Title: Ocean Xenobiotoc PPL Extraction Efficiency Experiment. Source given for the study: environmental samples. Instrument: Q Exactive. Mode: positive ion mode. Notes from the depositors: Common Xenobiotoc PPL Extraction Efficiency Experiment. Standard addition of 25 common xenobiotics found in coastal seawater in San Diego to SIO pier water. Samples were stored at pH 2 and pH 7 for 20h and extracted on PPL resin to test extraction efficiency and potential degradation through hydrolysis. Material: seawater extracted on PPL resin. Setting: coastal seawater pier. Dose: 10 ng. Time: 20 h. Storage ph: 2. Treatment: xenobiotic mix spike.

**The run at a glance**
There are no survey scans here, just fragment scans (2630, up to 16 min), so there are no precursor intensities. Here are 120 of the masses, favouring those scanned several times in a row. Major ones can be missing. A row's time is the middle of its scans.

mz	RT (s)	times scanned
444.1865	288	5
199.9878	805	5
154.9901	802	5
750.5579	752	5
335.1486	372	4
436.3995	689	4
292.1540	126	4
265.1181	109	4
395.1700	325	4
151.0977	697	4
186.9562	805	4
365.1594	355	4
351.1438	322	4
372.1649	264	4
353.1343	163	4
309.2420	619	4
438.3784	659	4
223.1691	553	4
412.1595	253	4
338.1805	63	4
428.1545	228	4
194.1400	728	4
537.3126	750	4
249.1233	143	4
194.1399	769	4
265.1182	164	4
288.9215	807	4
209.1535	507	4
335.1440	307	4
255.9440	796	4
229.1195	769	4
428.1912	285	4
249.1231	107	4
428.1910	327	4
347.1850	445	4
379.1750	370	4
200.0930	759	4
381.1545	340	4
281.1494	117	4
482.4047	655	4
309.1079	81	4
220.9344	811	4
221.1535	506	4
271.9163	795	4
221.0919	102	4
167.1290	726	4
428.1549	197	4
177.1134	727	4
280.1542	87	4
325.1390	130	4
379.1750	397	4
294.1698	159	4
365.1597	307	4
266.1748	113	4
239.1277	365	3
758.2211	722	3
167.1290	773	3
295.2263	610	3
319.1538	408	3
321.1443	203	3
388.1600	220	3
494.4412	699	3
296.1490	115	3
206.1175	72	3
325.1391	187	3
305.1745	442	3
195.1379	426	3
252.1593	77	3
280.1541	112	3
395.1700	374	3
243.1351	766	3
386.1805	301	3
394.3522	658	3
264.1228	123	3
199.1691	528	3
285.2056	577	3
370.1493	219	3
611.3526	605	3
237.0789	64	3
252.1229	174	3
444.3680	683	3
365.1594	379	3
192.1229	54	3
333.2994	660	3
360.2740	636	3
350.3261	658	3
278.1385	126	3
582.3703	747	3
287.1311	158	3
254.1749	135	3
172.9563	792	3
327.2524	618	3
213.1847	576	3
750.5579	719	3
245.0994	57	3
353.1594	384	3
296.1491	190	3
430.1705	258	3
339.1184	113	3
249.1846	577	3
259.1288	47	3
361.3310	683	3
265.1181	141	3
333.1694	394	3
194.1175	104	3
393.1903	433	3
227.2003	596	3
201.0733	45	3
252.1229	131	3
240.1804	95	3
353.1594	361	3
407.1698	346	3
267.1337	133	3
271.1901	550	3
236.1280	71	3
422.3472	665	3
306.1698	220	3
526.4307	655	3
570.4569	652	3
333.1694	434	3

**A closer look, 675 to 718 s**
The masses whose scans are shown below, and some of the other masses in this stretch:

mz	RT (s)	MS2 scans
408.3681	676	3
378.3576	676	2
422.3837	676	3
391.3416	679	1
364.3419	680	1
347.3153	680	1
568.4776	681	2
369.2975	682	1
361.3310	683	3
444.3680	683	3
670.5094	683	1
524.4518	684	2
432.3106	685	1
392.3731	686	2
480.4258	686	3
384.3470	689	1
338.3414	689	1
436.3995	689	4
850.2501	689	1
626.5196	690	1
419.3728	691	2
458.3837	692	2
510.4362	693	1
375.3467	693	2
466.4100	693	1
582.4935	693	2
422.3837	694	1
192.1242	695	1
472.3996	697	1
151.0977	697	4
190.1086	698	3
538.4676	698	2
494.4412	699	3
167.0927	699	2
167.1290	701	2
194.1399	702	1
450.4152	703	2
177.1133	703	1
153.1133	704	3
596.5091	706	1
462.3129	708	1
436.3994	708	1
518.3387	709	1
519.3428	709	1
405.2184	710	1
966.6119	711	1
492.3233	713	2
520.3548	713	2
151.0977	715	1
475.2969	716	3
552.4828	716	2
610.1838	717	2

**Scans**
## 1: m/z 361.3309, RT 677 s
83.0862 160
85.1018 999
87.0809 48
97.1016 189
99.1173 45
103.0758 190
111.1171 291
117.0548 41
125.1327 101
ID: Likely formula C21H44O4 ([M+H]+, ion C21H45O4+). (p = 0.88).
Peaks:
  125.1327 C9H17+
  117.0548 C5H9O3+
  111.1171 C8H15+
  103.0758 C5H11O2+
  99.1173 C7H15+
  97.1016 C7H13+
  87.0809 C5H11O+
  85.1018 C6H13+
  83.0862 C6H11+

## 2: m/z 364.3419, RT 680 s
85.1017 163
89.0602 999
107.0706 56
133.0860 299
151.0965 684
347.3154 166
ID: [M+NH4]+ of C20H42O4; a weak lead is 2-[2-(2-tetradecoxyethoxy)ethoxy]ethanol, CCCCCCCCCCCCCCOCCOCCOCCO or something close to it. (p = 0.61). Class: Organooxygen compounds.
Peaks:
  151.0965 C6H15O4+
  107.0706 C4H11O3+
  85.1017 C6H13+

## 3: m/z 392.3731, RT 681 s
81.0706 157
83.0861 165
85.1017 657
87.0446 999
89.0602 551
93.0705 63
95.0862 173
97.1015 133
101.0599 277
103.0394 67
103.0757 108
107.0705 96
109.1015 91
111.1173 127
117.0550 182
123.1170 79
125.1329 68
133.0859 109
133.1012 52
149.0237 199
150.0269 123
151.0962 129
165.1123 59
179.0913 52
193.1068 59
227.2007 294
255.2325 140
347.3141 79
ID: Ion formula probably C22H50NO4+. (p = 0.72).
Peaks:
  165.1123 C7H17O4+
  151.0962 C6H15O4+
  133.1012 C10H13+
  125.1329 C9H17+
  123.1170 C9H15+
  117.0550 C5H9O3+
  111.1173 C8H15+
  109.1015 C8H13+
  107.0705 C4H11O3+
  103.0757 C5H11O2+
  103.0394 C4H7O3+
  101.0599 C5H9O2+
  97.1015 C7H13+
  95.0862 C7H11+
  93.0705 C7H9+
  87.0446 C4H7O2+
  85.1017 C6H13+
  83.0861 C6H11+
  81.0706 C6H9+
Possible structures for C22H46O4 [M+NH4]+ (probability):
  0.49 2-[2-(2-hexadecoxyethoxy)ethoxy]ethanol, CCCCCCCCCCCCCCCCOCCOCCOCCO
  0.51 none of these

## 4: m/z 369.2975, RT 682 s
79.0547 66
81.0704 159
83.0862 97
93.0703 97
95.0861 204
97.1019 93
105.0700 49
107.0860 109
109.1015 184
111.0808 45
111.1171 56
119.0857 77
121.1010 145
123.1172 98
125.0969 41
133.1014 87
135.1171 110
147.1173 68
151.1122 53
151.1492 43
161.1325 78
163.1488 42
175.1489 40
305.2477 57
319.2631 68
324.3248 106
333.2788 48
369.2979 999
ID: Elutes with scan 2, and together they fit one molecule, C20H42O4, as [M+NH4]+ there and [M+Na]+ here. [M+Na]+ of C20H42O4; a weak lead is 2-[2-(2-tetradecoxyethoxy)ethoxy]ethanol, CCCCCCCCCCCCCCOCCOCCOCCO or something close to it. (p = 0.54). Class: Organooxygen compounds. This ion alone may not settle the call.
Peaks:
  369.2979 C20H42NaO4+ precursor
  175.1489 C13H19+
  163.1488 C12H19+
  161.1325 C12H17+
  151.1492 C11H19+
  151.1122 C10H15O+
  147.1173 C11H15+
  135.1171 C10H15+
  133.1014 C10H13+
  125.0969 C8H13O+
  123.1172 C9H15+
  121.1010 C9H13+
  119.0857 C9H11+
  111.1171 C8H15+
  111.0808 C7H11O+
  109.1015 C8H13+
  107.0860 C8H11+
  105.0700 C8H9+
  97.1019 C7H13+
  95.0861 C7H11+
  93.0703 C7H9+
  83.0862 C6H11+
  81.0704 C6H9+
  79.0547 C6H7+

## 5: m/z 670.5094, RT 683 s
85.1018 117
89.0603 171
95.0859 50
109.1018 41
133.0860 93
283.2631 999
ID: [M+NH4]+ of C34H68O11; a weak lead is CCCCCCCCCCCCCCCC(=O)OCCOCCOCCOCCOCCOCCOCCOCCOCCO or something close to it. (p = 0.51).
Peaks:
  283.2631 C18H35O2+
  133.0860 C6H13O3+
  109.1018 C8H13+
  95.0859 C7H11+
  89.0603 C4H9O2+
  85.1018 C6H13+
Possible structures for C34H68O11 [M+NH4]+ (probability):
  0.38 CCCCCCCCCCCCCCCC(=O)OCCOCCOCCOCCOCCOCCOCCOCCOCCO
  0.62 none of these

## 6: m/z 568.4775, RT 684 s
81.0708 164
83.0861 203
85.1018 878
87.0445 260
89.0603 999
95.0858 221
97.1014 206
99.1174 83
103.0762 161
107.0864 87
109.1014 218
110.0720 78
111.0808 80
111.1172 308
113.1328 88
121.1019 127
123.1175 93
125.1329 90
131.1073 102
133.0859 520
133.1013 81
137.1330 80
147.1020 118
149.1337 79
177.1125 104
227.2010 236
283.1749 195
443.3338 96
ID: Likely formula C30H62O8 ([M+NH4]+, ion C30H66NO8+). (p = 0.97).
Peaks:
  227.2010 C14H27O2+
  149.1337 C11H17+
  147.1020 C7H15O3+
  137.1330 C10H17+
  133.1013 C10H13+
  131.1073 C7H15O2+
  125.1329 C9H17+
  123.1175 C9H15+
  121.1019 C9H13+
  113.1328 C8H17+
  111.1172 C8H15+
  111.0808 C7H11O+
  109.1014 C8H13+
  107.0864 C8H11+
  103.0762 C5H11O2+
  99.1174 C7H15+
  97.1014 C7H13+
  95.0858 C7H11+
  87.0445 C4H7O2+
  85.1018 C6H13+
  83.0861 C6H11+
  81.0708 C6H9+
Possible structures for C30H62O8 [M+NH4]+ (probability):
  0.17 CCCCCCCCCCCCOCC(C)OCC(C)OCC(C)OCC(C)OCCOCCOCCO
  0.06 CCCCCCCCCCCCCOCC(C)OCC(C)OCC(C)OCCOCCOCCOCCO
  0.03 CCCCCCCCCCCCCCOCC(C)OCC(C)OCCOCCOCCOCCOCCO
  0.74 none of these

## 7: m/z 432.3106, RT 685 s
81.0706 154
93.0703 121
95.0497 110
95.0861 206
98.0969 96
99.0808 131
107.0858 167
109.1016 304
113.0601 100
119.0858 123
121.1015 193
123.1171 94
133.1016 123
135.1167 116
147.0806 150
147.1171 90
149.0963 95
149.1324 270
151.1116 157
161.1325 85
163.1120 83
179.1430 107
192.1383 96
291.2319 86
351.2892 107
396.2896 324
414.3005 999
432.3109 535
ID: Ion formula C26H42NO4+; adduct and structure open. (p = 1.00).
Peaks:
  432.3109 C26H42NO4+ precursor
  414.3005 C26H40NO3+ (loss of H2O)
  291.2319 C19H31O2+
  192.1383 C12H18NO+
  179.1430 C12H19O+
  163.1120 C11H15O+
  161.1325 C12H17+
  151.1116 C10H15O+
  149.1324 C11H17+
  149.0963 C10H13O+
  147.1171 C11H15+
  147.0806 C10H11O+
  135.1167 C10H15+
  133.1016 C10H13+
  123.1171 C9H15+
  121.1015 C9H13+
  119.0858 C9H11+
  113.0601 C6H9O2+
  109.1016 C8H13+
  107.0858 C8H11+
  99.0808 C6H11O+
  98.0969 C6H12N+
  95.0861 C7H11+
  95.0497 C6H7O+
  93.0703 C7H9+
  81.0706 C6H9+

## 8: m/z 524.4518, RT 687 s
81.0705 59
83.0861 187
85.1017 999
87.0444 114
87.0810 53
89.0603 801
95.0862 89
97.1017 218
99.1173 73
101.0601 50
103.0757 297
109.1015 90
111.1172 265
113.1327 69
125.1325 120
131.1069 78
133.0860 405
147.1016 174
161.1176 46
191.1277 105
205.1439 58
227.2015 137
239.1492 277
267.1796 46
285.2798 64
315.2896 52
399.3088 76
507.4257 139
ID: Likely formula C28H58O7 ([M+NH4]+, ion C28H62NO7+). (p = 0.94).
Peaks:
  507.4257 C28H59O7+ (loss of NH3)
  285.2798 C18H37O2+
  239.1492 C10H23O6+
  227.2015 C14H27O2+
  205.1439 C10H21O4+
  191.1277 C9H19O4+
  161.1176 C8H17O3+
  147.1016 C7H15O3+
  131.1069 C7H15O2+
  125.1325 C9H17+
  113.1327 C8H17+
  111.1172 C8H15+
  109.1015 C8H13+
  103.0757 C5H11O2+
  101.0601 C5H9O2+
  99.1173 C7H15+
  97.1017 C7H13+
  95.0862 C7H11+
  87.0810 C5H11O+
  87.0444 C4H7O2+
  85.1017 C6H13+
  83.0861 C6H11+
  81.0705 C6H9+
Possible structures for C28H58O7 [M+NH4]+ (probability):
  0.11 CCCCCCCCCCCCCCCCOCCOCCOCCOCCOCCOCCO
  0.03 CCCCCCCCCCCCCCCOCC(C)OCCOCCOCCOCCOCCO (in silico)
  0.86 none of these

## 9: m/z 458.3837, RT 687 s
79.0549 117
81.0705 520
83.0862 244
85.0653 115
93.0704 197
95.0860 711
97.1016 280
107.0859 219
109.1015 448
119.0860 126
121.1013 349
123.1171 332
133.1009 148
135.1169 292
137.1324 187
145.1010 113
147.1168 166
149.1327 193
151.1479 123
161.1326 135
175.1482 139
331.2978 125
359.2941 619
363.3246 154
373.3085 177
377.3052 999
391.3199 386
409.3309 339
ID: Likely formula C26H48O5 ([M+NH4]+, ion C26H52NO5+). (p = 0.99).
Peaks:
  377.3052 C24H41O3+
  175.1482 C13H19+
  161.1326 C12H17+
  151.1479 C11H19+
  149.1327 C11H17+
  147.1168 C11H15+
  145.1010 C11H13+
  137.1324 C10H17+
  135.1169 C10H15+
  133.1009 C10H13+
  123.1171 C9H15+
  121.1013 C9H13+
  119.0860 C9H11+
  109.1015 C8H13+
  107.0859 C8H11+
  97.1016 C7H13+
  95.0860 C7H11+
  93.0704 C7H9+
  85.0653 C5H9O+
  83.0862 C6H11+
  81.0705 C6H9+
  79.0549 C6H7+

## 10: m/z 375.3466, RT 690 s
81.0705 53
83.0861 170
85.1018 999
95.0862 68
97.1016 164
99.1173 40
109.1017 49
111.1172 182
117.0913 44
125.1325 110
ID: Ion formula C22H47O4+; adduct and structure open. (p = 0.94).
Peaks:
  125.1325 C9H17+
  117.0913 C6H13O2+
  111.1172 C8H15+
  109.1017 C8H13+
  99.1173 C7H15+
  97.1016 C7H13+
  95.0862 C7H11+
  85.1018 C6H13+
  83.0861 C6H11+
  81.0705 C6H9+

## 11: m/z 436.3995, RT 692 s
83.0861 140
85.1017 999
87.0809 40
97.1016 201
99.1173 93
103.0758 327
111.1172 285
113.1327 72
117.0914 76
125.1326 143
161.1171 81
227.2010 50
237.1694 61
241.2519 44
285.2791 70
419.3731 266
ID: Likely formula C24H50O5 ([M+NH4]+, ion C24H54NO5+). (p = 0.98).
Peaks:
  419.3731 C24H51O5+ (loss of NH3)
  237.1694 C11H25O5+
  227.2010 C14H27O2+
  161.1171 C8H17O3+
  125.1326 C9H17+
  117.0914 C6H13O2+
  113.1327 C8H17+
  111.1172 C8H15+
  103.0758 C5H11O2+
  99.1173 C7H15+
  97.1016 C7H13+
  87.0809 C5H11O+
  85.1017 C6H13+
  83.0861 C6H11+

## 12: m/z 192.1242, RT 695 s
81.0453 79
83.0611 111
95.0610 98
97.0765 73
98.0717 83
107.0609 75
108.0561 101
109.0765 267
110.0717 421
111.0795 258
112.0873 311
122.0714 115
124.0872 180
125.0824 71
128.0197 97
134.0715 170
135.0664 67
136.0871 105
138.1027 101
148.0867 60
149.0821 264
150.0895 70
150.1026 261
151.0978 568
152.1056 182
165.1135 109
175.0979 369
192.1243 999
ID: Ion formula C9H14N5+; adduct and structure open. (p = 0.96).
Peaks:
  192.1243 C9H14N5+ precursor
  175.0979 C9H11N4+ (loss of NH3)
  165.1135 C8H13N4+ (loss of HCN)
  152.1056 C7H12N4+•
  151.0978 C7H11N4+ (loss of C2H3N)
  150.1026 C8H12N3+ (loss of CH2N2)
  150.0895 C7H10N4+•
  149.0821 C7H9N4+ (loss of C2H5N)
  148.0867 C8H10N3+ (loss of CH4N2)
  138.1027 C7H12N3+ (loss of C2H2N2)
  136.0871 C7H10N3+ (loss of C2H4N2)
  135.0664 C6H7N4+ (loss of C3H7N)
  134.0715 C7H8N3+ (loss of C2H6N2)
  125.0824 C5H9N4+ (loss of C4H5N)
  124.0872 C6H10N3+ (loss of C3H4N2)
  122.0714 C6H8N3+ (loss of C3H6N2)
  112.0873 C5H10N3+ (loss of C4H4N2)
  110.0717 C5H8N3+ (loss of C4H6N2)
  109.0765 C6H9N2+ (loss of C3H5N3)
  108.0561 C5H6N3+ (loss of C4H8N2)
  107.0609 C6H7N2+ (loss of C3H7N3)
  98.0717 C4H8N3+ (loss of C5H6N2)
  97.0765 C5H9N2+ (loss of C4H5N3)
  95.0610 C5H7N2+ (loss of C4H7N3)
  83.0611 C4H7N2+
  81.0453 C4H5N2+

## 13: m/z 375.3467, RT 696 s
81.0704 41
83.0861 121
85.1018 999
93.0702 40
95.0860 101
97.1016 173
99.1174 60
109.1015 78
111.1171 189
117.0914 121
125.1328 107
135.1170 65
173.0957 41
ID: Ion formula C22H47O4+; adduct and structure open. (p = 0.94).
Peaks:
  135.1170 C10H15+
  125.1328 C9H17+
  117.0914 C6H13O2+
  111.1171 C8H15+
  109.1015 C8H13+
  99.1174 C7H15+
  97.1016 C7H13+
  95.0860 C7H11+
  93.0702 C7H9+
  85.1018 C6H13+
  83.0861 C6H11+
  81.0704 C6H9+

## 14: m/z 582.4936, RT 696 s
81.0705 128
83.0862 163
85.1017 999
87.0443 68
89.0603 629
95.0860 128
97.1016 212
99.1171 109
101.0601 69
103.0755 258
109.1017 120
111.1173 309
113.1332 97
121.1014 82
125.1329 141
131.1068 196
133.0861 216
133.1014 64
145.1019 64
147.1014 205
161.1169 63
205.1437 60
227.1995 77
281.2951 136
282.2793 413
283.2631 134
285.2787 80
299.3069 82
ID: Ion formula C31H68NO8+; adduct and structure open. (p = 0.98).
Peaks:
  285.2787 C18H37O2+
  283.2631 C18H35O2+
  282.2793 C18H36NO+
  205.1437 C10H21O4+
  161.1169 C8H17O3+
  147.1014 C7H15O3+
  145.1019 C11H13+
  133.1014 C10H13+
  131.1068 C7H15O2+
  125.1329 C9H17+
  121.1014 C9H13+
  113.1332 C8H17+
  111.1173 C8H15+
  109.1017 C8H13+
  103.0755 C5H11O2+
  101.0601 C5H9O2+
  99.1171 C7H15+
  97.1016 C7H13+
  95.0860 C7H11+
  87.0443 C4H7O2+
  85.1017 C6H13+
  83.0862 C6H11+
  81.0705 C6H9+

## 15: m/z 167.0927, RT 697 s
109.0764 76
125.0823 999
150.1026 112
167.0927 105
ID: Likely formula C7H10N4O ([M+H]+, ion C7H11N4O+). (p = 0.94).
Peaks:
  167.0927 C7H11N4O+ precursor
  125.0823 C5H9N4+ (loss of C2H2O)
  109.0764 C6H9N2+ (loss of CH2N2O)
Possible structures for C7H10N4O [M+H]+ (probability):
  0.06 CC(=O)Nc1nc(C)nc(C)n1 (in silico)
  0.05 CC(=O)Nc1nnc(C)c(C)n1 (in silico)
  0.04 N-[6-(methylamino)pyrimidin-4-yl]acetamide, CNc1cc(NC(C)=O)ncn1
  0.85 none of these

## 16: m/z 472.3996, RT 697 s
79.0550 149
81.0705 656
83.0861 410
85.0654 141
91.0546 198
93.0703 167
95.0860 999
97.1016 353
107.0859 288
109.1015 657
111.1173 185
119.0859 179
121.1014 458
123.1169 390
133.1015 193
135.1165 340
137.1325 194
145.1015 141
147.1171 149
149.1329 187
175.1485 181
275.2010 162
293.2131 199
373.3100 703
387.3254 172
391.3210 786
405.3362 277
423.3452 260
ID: Likely formula C27H50O5 ([M+NH4]+, ion C27H54NO5+). (p = 0.97).
Peaks:
  391.3210 C25H43O3+
  175.1485 C13H19+
  149.1329 C11H17+
  147.1171 C11H15+
  145.1015 C11H13+
  137.1325 C10H17+
  135.1165 C10H15+
  133.1015 C10H13+
  123.1169 C9H15+
  121.1014 C9H13+
  119.0859 C9H11+
  111.1173 C8H15+
  109.1015 C8H13+
  107.0859 C8H11+
  97.1016 C7H13+
  95.0860 C7H11+
  93.0703 C7H9+
  91.0546 C7H7+
  85.0654 C5H9O+
  83.0861 C6H11+
  81.0705 C6H9+
  79.0550 C6H7+

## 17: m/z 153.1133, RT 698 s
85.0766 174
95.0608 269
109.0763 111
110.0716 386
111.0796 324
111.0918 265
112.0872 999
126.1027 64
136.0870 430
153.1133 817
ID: Ion formula C7H13N4+; adduct and structure open. (p = 1.00).
Peaks:
  153.1133 C7H13N4+ precursor
  136.0870 C7H10N3+ (loss of NH3)
  126.1027 C6H12N3+ (loss of HCN)
  112.0872 C5H10N3+ (loss of C2H3N)
  111.0918 C6H11N2+ (loss of CH2N2)
  110.0716 C5H8N3+ (loss of C2H5N)
  109.0763 C6H9N2+ (loss of CH4N2)
  95.0608 C5H7N2+ (loss of C2H6N2)
  85.0766 C4H9N2+ (loss of C3H4N2)

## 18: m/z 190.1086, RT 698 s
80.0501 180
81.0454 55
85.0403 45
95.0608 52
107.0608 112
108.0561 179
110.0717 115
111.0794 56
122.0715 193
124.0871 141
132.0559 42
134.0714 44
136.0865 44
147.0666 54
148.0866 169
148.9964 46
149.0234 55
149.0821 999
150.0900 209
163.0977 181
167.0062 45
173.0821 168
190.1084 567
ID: Ion formula C9H12N5+; adduct and structure open. (p = 0.99).
Peaks:
  190.1084 C9H12N5+ precursor
  173.0821 C9H9N4+ (loss of NH3)
  163.0977 C8H11N4+ (loss of HCN)
  150.0900 C7H10N4+•
  149.0821 C7H9N4+ (loss of C2H3N)
  148.0866 C8H10N3+ (loss of CH2N2)
  147.0666 C7H7N4+ (loss of C2H5N)
  136.0865 C7H10N3+ (loss of C2H2N2)
  134.0714 C7H8N3+ (loss of C2H4N2)
  132.0559 C7H6N3+ (loss of C2H6N2)
  124.0871 C6H10N3+ (loss of C3H2N2)
  122.0715 C6H8N3+ (loss of C3H4N2)
  110.0717 C5H8N3+ (loss of C4H4N2)
  108.0561 C5H6N3+ (loss of C4H6N2)
  107.0608 C6H7N2+ (loss of C3H5N3)
  95.0608 C5H7N2+ (loss of C4H5N3)
  81.0454 C4H5N2+
  80.0501 C5H6N+

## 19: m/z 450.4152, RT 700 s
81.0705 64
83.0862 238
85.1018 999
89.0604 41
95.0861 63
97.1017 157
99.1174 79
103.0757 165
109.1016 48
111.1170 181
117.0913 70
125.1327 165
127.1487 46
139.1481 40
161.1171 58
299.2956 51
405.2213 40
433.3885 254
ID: Likely formula C25H52O5 ([M+NH4]+, ion C25H56NO5+). (p = 0.83).
Peaks:
  161.1171 C8H17O3+
  139.1481 C10H19+
  127.1487 C9H19+
  125.1327 C9H17+
  117.0913 C6H13O2+
  111.1170 C8H15+
  109.1016 C8H13+
  103.0757 C5H11O2+
  99.1174 C7H15+
  97.1017 C7H13+
  95.0861 C7H11+
  85.1018 C6H13+
  83.0862 C6H11+
  81.0705 C6H9+

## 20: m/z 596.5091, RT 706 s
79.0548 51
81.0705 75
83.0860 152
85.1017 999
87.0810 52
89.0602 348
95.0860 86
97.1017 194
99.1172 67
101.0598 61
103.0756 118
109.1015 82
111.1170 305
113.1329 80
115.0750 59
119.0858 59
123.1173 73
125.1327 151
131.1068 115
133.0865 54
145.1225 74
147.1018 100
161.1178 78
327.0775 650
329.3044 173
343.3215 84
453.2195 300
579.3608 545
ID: Ion formula probably C32H70NO8+. (p = 0.65).
Peaks:
  161.1178 C8H17O3+
  147.1018 C7H15O3+
  145.1225 C8H17O2+
  131.1068 C7H15O2+
  125.1327 C9H17+
  123.1173 C9H15+
  119.0858 C9H11+
  115.0750 C6H11O2+
  113.1329 C8H17+
  111.1170 C8H15+
  109.1015 C8H13+
  103.0756 C5H11O2+
  101.0598 C5H9O2+
  99.1172 C7H15+
  97.1017 C7H13+
  95.0860 C7H11+
  87.0810 C5H11O+
  85.1017 C6H13+
  83.0860 C6H11+
  81.0705 C6H9+
  79.0548 C6H7+
Possible structures for C32H66O8 [M+NH4]+ (probability):
  0.20 CCCCCCCCCCCCCCCCCCOCCOCCOCCOCCOCCOCCOCCO
  0.03 CCCCCCCCCCCCCCCOCC(C)OCC(C)OCC(C)OCCOCCOCCOCCO
  0.77 none of these

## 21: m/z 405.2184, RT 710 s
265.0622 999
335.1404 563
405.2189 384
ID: Ion formula probably C23H34O4P+. (p = 0.57).
Peaks:
  405.2189 C23H34O4P+ precursor
  265.0622 C13H14O4P+

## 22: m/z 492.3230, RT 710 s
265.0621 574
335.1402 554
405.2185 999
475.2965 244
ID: Ion formula probably C28H47NO4P+. This ion alone may not settle the call.

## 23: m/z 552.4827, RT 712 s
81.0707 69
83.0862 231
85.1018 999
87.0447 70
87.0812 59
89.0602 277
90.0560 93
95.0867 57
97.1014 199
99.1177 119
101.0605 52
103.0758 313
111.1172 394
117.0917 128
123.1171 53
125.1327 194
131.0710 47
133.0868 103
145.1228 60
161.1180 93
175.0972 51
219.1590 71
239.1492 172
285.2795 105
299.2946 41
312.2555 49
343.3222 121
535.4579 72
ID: Ion formula probably C30H66NO7+. This spectrum alone may not be enough to confirm it. (p = 0.81).
Peaks:
  535.4579 C30H63O7+ (loss of NH3)
  299.2946 C19H39O2+
  285.2795 C18H37O2+
  239.1492 C10H23O6+
  219.1590 C11H23O4+
  175.0972 C8H15O4+
  161.1180 C8H17O3+
  145.1228 C8H17O2+
  131.0710 C6H11O3+
  125.1327 C9H17+
  123.1171 C9H15+
  117.0917 C6H13O2+
  111.1172 C8H15+
  103.0758 C5H11O2+
  101.0605 C5H9O2+
  99.1177 C7H15+
  97.1014 C7H13+
  95.0867 C7H11+
  87.0812 C5H11O+
  87.0447 C4H7O2+
  85.1018 C6H13+
  83.0862 C6H11+
  81.0707 C6H9+

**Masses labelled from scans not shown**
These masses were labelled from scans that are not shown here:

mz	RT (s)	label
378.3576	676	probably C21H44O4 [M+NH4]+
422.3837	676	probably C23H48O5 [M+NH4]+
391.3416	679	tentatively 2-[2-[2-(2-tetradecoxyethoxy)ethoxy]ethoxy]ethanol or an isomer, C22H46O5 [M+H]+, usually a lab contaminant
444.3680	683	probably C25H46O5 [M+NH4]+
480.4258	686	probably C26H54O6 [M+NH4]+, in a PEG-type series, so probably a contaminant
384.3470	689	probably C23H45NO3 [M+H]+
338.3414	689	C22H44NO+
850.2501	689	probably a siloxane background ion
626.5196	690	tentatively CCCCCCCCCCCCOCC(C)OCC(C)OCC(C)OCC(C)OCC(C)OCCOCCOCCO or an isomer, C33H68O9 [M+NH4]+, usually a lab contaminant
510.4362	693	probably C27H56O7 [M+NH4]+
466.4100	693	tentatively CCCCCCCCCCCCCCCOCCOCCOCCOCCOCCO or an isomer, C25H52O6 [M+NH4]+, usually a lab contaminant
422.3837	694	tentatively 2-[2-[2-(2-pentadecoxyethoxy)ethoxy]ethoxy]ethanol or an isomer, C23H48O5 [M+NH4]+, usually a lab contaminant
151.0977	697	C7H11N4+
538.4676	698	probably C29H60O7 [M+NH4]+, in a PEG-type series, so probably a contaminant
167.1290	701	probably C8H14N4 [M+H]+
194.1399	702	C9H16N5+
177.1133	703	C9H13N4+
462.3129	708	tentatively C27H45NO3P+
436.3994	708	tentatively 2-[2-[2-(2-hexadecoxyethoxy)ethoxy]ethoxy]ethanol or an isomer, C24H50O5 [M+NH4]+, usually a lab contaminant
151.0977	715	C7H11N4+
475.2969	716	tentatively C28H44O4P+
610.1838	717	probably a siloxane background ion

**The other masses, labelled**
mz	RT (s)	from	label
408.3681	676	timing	probably [M+NH4]+ of the molecule that gives 391.3416 (C22H46O5), usually a lab contaminant
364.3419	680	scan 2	tentatively 2-[2-(2-tetradecoxyethoxy)ethoxy]ethanol or an isomer, C20H42O4 [M+NH4]+, usually a lab contaminant
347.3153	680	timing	probably [M+H]+ of the molecule that gives 364.3419 (tentatively 2-[2-(2-tetradecoxyethoxy)ethoxy]ethanol or an isomer), usually a lab contaminant
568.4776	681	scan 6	probably C30H62O8 [M+NH4]+, in a PEG-type series, so probably a contaminant
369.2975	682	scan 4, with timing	probably [M+Na]+ of the molecule that gives 364.3419 (tentatively 2-[2-(2-tetradecoxyethoxy)ethoxy]ethanol or an isomer), usually a lab contaminant
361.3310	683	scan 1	probably C21H44O4 [M+H]+
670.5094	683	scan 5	tentatively CCCCCCCCCCCCCCCC(=O)OCCOCCOCCOCCOCCOCCOCCOCCOCCO or an isomer, C34H68O11 [M+NH4]+, usually a lab contaminant
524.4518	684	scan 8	probably C28H58O7 [M+NH4]+, in a PEG-type series, so probably a contaminant
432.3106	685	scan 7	C26H42NO4+
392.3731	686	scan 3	tentatively C22H50NO4+, in a PEG-type series, so probably a contaminant
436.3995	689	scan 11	probably C24H50O5 [M+NH4]+, in a PEG-type series, so probably a contaminant
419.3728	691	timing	probably [M+H]+ of the molecule that gives 436.3995 (C24H50O5), in a PEG-type series, so probably a contaminant
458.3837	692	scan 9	probably C26H48O5 [M+NH4]+
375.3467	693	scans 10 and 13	C22H47O4+
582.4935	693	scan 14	C31H68NO8+, in a PEG-type series, so probably a contaminant
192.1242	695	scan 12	C9H14N5+
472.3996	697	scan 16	probably C27H50O5 [M+NH4]+
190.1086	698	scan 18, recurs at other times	C9H12N5+ (perhaps background, or a peak's tail)
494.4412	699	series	likely an ethoxylated polymer, one of a series with steps of C2H4O
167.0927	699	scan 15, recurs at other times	probably C7H10N4O [M+H]+ (perhaps background, or a peak's tail)
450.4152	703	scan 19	probably C25H52O5 [M+NH4]+, in a PEG-type series, so probably a contaminant
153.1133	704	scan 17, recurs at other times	C7H13N4+ (perhaps background, or a peak's tail)
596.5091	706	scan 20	tentatively C32H70NO8+
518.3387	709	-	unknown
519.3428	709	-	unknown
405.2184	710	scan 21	tentatively C23H34O4P+
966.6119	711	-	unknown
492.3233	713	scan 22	tentatively C28H47NO4P+
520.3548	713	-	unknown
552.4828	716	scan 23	tentatively C30H66NO7+

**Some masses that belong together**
- At 679 s, 2 masses probably come from one molecule, tentatively 2-[2-[2-(2-tetradecoxyethoxy)ethoxy]ethoxy]ethanol or an isomer (C22H46O5), usually a lab contaminant: 391.3416 [M+H]+ and 408.3681 [M+NH4]+.
- At 680 s, 3 masses probably come from one molecule, tentatively 2-[2-(2-tetradecoxyethoxy)ethoxy]ethanol or an isomer (C20H42O4), usually a lab contaminant: 364.3419 [M+NH4]+, 347.3153 [M+H]+ and 369.2975 [M+Na]+.
- At 689 s, 2 masses probably come from one molecule, C24H50O5, in a PEG-type series, so probably a contaminant: 436.3995 [M+NH4]+ and 419.3728 [M+H]+.